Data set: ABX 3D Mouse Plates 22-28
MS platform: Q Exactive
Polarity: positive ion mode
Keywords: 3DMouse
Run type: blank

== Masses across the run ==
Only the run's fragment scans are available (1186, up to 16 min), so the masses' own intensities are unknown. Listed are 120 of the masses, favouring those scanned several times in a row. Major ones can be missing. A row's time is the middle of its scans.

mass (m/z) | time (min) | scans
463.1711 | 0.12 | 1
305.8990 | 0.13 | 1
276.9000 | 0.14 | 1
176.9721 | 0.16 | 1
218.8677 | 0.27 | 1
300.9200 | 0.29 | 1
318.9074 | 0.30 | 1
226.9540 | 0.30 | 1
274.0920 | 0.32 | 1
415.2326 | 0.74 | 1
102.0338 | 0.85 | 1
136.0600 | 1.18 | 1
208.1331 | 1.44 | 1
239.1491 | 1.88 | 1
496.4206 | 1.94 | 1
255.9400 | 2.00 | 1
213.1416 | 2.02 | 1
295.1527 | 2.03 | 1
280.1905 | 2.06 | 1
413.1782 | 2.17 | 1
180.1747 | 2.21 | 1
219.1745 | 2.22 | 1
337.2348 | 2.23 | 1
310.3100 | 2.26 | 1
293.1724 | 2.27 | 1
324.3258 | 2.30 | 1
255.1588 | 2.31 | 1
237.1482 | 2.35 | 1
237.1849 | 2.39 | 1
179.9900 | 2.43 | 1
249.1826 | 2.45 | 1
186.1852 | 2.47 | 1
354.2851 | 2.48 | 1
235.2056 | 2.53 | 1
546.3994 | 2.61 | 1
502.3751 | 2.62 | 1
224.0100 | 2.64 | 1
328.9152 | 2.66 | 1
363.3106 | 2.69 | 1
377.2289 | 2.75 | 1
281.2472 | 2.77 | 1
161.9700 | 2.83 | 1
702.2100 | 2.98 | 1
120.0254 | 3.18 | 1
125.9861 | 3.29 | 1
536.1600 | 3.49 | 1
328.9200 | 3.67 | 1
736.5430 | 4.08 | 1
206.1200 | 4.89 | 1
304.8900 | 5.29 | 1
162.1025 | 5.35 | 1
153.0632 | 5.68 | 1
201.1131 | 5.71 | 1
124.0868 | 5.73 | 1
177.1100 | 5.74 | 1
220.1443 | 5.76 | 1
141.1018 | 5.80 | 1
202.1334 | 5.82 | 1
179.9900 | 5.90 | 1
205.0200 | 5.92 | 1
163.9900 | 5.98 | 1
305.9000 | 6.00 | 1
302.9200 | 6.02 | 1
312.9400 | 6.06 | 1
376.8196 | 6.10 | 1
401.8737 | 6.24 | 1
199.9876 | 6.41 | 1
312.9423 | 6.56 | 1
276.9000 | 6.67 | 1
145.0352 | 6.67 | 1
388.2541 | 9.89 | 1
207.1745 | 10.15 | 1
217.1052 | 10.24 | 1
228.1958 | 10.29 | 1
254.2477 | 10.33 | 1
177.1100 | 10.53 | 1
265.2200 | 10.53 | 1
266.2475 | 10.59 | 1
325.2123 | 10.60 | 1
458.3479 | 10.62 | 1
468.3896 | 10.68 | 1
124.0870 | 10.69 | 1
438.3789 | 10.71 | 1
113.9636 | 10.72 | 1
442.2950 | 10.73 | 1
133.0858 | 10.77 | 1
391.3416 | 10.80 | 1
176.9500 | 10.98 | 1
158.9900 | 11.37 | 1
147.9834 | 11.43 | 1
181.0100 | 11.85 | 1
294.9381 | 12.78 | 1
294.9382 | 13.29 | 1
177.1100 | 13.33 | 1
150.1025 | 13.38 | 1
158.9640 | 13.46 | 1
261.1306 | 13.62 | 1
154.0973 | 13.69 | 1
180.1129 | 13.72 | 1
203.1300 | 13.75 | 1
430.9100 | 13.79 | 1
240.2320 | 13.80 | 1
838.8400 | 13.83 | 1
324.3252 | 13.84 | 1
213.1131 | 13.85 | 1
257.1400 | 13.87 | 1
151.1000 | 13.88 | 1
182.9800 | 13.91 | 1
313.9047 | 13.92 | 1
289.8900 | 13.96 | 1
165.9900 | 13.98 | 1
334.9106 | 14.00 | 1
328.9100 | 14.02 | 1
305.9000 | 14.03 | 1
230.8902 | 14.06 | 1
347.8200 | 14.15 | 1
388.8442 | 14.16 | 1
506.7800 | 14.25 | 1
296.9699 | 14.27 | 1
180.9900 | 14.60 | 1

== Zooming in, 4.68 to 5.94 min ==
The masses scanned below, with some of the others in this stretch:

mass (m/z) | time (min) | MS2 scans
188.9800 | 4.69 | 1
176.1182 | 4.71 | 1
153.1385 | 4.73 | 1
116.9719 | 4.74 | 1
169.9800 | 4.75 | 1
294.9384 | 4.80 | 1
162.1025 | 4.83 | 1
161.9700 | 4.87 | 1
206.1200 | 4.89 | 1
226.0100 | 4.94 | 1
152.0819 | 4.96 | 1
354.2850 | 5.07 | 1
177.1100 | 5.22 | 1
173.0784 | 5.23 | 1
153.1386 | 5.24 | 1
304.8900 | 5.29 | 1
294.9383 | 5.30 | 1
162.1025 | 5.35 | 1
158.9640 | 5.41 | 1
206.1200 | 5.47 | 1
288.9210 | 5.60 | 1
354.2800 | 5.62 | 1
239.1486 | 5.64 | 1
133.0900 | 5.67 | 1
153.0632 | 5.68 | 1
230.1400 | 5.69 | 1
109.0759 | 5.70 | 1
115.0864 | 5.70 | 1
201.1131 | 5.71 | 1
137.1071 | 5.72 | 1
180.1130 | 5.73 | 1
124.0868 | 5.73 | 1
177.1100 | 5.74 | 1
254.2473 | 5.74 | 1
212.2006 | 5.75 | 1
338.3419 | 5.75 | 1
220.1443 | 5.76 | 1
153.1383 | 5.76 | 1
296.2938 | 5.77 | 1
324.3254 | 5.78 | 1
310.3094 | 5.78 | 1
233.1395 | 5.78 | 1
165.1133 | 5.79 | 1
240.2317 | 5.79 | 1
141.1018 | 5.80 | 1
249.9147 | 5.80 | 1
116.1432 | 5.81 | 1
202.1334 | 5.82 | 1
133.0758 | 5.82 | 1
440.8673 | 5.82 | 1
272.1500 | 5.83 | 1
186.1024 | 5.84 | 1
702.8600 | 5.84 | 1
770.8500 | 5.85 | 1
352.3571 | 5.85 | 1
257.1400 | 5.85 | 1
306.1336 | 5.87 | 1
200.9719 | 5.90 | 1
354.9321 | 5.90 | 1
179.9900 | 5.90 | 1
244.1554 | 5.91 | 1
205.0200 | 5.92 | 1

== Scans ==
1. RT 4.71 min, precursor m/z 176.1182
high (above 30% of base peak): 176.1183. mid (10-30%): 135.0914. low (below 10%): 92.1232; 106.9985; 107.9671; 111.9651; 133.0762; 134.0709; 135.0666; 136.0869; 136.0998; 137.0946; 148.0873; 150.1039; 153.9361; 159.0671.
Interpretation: Tentative composition C10H14N3+. The call may need more than this one scan.

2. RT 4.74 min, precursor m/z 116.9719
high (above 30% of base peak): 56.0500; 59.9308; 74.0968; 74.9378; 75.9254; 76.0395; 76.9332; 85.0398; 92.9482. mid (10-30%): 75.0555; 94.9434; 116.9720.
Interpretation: Likely inorganic or metal-containing ion.

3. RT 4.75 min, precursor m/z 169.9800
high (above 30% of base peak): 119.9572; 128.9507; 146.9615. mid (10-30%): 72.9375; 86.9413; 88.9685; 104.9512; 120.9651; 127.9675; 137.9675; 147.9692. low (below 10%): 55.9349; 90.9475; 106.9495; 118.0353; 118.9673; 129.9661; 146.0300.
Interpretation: Likely inorganic or metal-containing ion.

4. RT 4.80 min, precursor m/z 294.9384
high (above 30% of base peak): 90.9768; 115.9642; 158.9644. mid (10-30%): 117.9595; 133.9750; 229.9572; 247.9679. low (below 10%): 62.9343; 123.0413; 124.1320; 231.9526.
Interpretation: Likely salt cluster ion.

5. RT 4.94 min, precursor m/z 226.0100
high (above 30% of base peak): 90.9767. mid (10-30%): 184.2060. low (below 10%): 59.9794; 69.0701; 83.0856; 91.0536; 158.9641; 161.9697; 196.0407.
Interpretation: Likely inorganic or metal-containing ion.

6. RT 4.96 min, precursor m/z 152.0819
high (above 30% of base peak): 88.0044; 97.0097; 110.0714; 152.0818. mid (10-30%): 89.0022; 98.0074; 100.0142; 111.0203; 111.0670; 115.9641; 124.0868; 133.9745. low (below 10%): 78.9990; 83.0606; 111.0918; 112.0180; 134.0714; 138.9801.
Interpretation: Tentative composition C7H10N3O+.

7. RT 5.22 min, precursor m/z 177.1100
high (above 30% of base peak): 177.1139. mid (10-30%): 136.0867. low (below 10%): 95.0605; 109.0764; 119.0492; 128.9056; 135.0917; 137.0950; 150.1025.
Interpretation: No confident match or formula.

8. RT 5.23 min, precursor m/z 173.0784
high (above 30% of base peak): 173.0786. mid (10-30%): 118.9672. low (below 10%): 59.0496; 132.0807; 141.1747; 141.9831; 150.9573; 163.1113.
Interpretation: Likely inorganic or metal-containing ion. This scan alone may not settle the call.

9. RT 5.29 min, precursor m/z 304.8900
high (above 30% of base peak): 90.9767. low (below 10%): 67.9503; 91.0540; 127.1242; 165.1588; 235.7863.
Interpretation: Likely inorganic or metal-containing ion.

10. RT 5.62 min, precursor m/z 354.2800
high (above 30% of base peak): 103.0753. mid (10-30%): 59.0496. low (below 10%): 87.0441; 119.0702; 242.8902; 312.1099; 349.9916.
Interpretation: Unknown.

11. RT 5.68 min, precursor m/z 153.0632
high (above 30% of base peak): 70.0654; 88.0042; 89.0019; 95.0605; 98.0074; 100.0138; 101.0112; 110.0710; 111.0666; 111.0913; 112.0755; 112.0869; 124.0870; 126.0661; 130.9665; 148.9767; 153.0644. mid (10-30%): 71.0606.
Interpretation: Unknown.

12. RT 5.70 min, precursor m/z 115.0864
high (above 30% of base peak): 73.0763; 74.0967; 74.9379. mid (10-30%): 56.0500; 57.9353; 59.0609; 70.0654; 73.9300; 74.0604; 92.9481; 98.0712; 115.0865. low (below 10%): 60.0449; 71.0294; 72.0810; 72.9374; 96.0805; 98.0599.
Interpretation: Tentative composition C5H11N2O+. The call may need more than this one scan.
Fragment ions: m/z 56.0500 C3H6N+ (C2H5NO lost); m/z 59.0609 C2H7N2+ (C3H4O lost); m/z 60.0449 C2H6NO+ (C3H5N lost); m/z 70.0654 C4H8N+ (CH3NO lost); m/z 72.0810 C4H10N+ (HNCO lost); m/z 73.0763 C3H9N2+ (C2H2O lost); m/z 74.0604 C3H8NO+ (C2H3N lost); m/z 115.0865 precursor
Candidates for C5H10N2O [M+H]+, with the chance of each: N-(1-aminopropylidene)acetamide, CCC(N)=NC(C)=O: 9%; N-ethanimidoyl-N-methylacetamide, CC(=N)N(C)C(C)=O: 4%; none of these: 87%

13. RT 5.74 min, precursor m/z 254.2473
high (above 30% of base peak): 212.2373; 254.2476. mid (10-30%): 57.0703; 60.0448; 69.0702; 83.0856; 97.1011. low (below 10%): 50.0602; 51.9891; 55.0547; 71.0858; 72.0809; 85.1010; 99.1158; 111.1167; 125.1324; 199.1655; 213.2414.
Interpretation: C16H32NO+; most likely C16H31NO as [M+H]+. No structure assigned.
Fragment ions: m/z 55.0547 C4H7+ (C12H25NO lost); m/z 57.0703 C4H9+ (C12H23NO lost); m/z 60.0448 C2H6NO+ (C14H26 lost); m/z 69.0702 C5H9+ (C11H23NO lost); m/z 71.0858 C5H11+ (C11H21NO lost); m/z 83.0856 C6H11+ (C10H21NO lost); m/z 85.1010 C6H13+ (C10H19NO lost); m/z 97.1011 C7H13+ (C9H19NO lost); m/z 111.1167 C8H15+ (C8H17NO lost); m/z 125.1324 C9H17+ (C7H15NO lost); m/z 212.2373 C14H30N+ (C2H2O lost); m/z 254.2476 precursor

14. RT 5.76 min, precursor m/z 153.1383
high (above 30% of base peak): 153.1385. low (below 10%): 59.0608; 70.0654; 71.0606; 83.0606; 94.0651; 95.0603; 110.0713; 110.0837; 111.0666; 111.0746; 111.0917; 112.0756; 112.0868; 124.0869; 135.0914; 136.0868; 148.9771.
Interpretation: Ion formula C9H17N2+; adduct and structure open.

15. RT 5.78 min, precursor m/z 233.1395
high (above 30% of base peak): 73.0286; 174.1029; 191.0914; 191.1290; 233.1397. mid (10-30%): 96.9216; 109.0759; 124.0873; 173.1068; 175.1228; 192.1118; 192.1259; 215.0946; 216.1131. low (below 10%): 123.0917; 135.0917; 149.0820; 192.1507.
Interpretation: Tentative composition C12H17N4O+.
Fragment ions: m/z 109.0759 C6H9N2+ (C6H8N2O lost); m/z 123.0917 C7H11N2+ (C5H6N2O lost); m/z 124.0873 C6H10N3+ (C6H7NO lost); m/z 135.0917 C8H11N2+ (C4H6N2O lost); m/z 149.0820 C7H9N4+ (C5H8O lost); m/z 173.1068 C11H13N2+ (CH4N2O lost); m/z 174.1029 C10H12N3+ (C2H5NO lost); m/z 175.1228 C11H15N2+ (CH2N2O lost); m/z 191.1290 C10H15N4+ (C2H2O lost); m/z 192.1259 C11H16N2O+•; m/z 216.1131 C12H14N3O+ (NH3 lost); m/z 233.1397 precursor

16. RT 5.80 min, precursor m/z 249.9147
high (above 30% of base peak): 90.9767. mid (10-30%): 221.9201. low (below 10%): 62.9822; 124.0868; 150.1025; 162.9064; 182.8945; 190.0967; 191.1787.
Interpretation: Likely inorganic or metal-containing ion.

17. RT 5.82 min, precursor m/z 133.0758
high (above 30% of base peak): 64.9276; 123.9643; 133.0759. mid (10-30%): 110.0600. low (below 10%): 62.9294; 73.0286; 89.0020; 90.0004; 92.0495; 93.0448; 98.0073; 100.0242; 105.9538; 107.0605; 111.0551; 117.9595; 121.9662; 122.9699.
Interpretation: Tentative composition C8H9N2+. The call may need more than this one scan. Some main peaks are unassigned, so the spectrum may be mixed.

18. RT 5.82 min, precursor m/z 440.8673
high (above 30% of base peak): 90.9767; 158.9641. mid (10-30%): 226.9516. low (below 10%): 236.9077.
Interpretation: Likely inorganic or metal-containing ion.

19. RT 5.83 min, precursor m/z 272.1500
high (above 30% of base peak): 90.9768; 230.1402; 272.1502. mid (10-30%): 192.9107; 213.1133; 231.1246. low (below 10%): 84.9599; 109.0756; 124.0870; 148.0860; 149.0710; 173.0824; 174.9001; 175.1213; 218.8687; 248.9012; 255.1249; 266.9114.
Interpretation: Tentative composition C14H18N5O+. Another ion of the same compound would help confirm this.

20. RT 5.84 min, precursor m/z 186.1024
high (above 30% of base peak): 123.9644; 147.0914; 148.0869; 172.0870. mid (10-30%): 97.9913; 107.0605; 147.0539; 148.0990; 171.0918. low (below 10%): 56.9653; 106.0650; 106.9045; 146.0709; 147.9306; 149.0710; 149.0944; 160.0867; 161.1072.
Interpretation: Tentative composition C11H12N3+. Possibly formed in the source.
Fragment ions: m/z 106.0650 C7H8N+ (C4H4N2 lost); m/z 107.0605 C6H7N2+ (C5H5N lost); m/z 146.0709 C8H8N3+ (C3H4 lost); m/z 147.0914 C9H11N2+ (C2HN lost); m/z 148.0869 C8H10N3+ (C3H2 lost); m/z 160.0867 C9H10N3+ (C2H2 lost); m/z 172.0870 C10H10N3+ (CH2 lost)

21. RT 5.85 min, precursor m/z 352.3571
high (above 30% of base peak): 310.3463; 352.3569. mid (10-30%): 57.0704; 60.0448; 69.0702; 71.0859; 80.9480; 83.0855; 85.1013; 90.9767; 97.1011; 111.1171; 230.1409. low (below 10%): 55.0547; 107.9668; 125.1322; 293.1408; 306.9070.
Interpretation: Tentative composition C23H46NO+.
Fragment ions: m/z 55.0547 C4H7+; m/z 57.0704 C4H9+; m/z 60.0448 C2H6NO+; m/z 69.0702 C5H9+; m/z 71.0859 C5H11+; m/z 83.0855 C6H11+; m/z 85.1013 C6H13+; m/z 97.1011 C7H13+; m/z 111.1171 C8H15+; m/z 125.1322 C9H17+; m/z 310.3463 C21H44N+ (C2H2O lost); m/z 352.3569 precursor

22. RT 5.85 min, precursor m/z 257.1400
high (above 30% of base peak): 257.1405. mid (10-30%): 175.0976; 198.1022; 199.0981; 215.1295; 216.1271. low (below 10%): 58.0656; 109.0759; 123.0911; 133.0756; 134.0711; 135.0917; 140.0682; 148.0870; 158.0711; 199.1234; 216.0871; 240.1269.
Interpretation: Precursor loses C2H2O to 215.1295.

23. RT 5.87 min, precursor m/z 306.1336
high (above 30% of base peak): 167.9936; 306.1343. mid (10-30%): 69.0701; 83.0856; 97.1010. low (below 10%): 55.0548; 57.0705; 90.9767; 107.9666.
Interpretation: Tentative composition C17H24NS2+.
Fragment ions: m/z 55.0548 C4H7+; m/z 69.0701 C5H9+; m/z 83.0856 C6H11+; m/z 97.1010 C7H13+; m/z 167.9936 C7H6NS2+ (C10H18 lost); m/z 306.1343 precursor

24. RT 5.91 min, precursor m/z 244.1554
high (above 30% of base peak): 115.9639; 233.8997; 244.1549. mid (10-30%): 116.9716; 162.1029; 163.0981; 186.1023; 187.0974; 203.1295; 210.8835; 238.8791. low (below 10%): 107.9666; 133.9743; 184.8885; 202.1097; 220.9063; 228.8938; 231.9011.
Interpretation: Tentative composition C13H18N5+. Another ion of the same compound would help confirm this.

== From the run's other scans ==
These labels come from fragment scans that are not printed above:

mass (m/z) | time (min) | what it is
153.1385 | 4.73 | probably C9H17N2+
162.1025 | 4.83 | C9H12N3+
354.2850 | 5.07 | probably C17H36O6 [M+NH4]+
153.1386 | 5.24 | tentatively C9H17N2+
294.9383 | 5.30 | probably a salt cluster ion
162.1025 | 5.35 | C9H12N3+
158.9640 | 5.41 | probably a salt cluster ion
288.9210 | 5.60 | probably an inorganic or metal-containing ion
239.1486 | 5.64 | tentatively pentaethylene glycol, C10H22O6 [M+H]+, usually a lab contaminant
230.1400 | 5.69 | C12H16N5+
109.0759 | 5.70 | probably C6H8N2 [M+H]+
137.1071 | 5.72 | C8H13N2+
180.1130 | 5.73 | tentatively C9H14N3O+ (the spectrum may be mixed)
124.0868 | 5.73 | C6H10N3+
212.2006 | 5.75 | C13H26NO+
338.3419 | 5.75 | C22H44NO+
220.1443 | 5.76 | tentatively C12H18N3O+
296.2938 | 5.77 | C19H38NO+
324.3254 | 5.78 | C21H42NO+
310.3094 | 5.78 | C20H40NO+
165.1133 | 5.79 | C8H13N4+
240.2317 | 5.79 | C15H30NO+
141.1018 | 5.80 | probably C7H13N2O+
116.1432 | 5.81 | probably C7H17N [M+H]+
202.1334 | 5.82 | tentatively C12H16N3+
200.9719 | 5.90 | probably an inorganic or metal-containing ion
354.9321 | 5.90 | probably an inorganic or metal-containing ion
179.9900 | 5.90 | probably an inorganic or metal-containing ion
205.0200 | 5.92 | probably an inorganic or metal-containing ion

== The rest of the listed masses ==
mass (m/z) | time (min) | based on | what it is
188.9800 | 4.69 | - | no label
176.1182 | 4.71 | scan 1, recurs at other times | tentatively C10H14N3+ (perhaps background, or a peak's tail)
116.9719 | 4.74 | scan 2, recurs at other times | probably an inorganic or metal-containing ion (perhaps background, or a peak's tail)
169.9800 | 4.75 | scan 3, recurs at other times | probably an inorganic or metal-containing ion (perhaps background, or a peak's tail)
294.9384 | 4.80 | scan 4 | probably a salt cluster ion
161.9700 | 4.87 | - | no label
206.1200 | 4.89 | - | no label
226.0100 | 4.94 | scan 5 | probably an inorganic or metal-containing ion
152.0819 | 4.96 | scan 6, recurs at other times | tentatively C7H10N3O+ (perhaps background, or a peak's tail)
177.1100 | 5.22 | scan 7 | no label
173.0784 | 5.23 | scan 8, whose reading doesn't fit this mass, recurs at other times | no label (perhaps background, or a peak's tail)
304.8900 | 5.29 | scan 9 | probably an inorganic or metal-containing ion
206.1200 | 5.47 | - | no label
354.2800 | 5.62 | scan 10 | no label
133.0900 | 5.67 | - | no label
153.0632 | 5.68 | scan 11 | no label
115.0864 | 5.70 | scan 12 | tentatively C5H11N2O+
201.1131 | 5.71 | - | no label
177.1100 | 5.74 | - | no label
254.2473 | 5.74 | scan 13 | probably C16H31NO [M+H]+
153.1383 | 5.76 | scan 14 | probably C9H17N2+
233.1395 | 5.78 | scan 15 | tentatively C12H17N4O+
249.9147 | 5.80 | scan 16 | probably an inorganic or metal-containing ion
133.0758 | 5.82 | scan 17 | tentatively C8H9N2+ (the spectrum may be mixed)
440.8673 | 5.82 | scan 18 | probably an inorganic or metal-containing ion
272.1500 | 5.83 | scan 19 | tentatively C14H18N5O+
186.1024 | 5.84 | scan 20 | tentatively C11H12N3+
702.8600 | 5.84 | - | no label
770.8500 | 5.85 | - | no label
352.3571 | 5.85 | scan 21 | tentatively C23H46NO+
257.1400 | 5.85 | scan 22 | no label
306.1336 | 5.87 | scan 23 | tentatively C17H24NS2+
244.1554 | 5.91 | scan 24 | tentatively C13H18N5+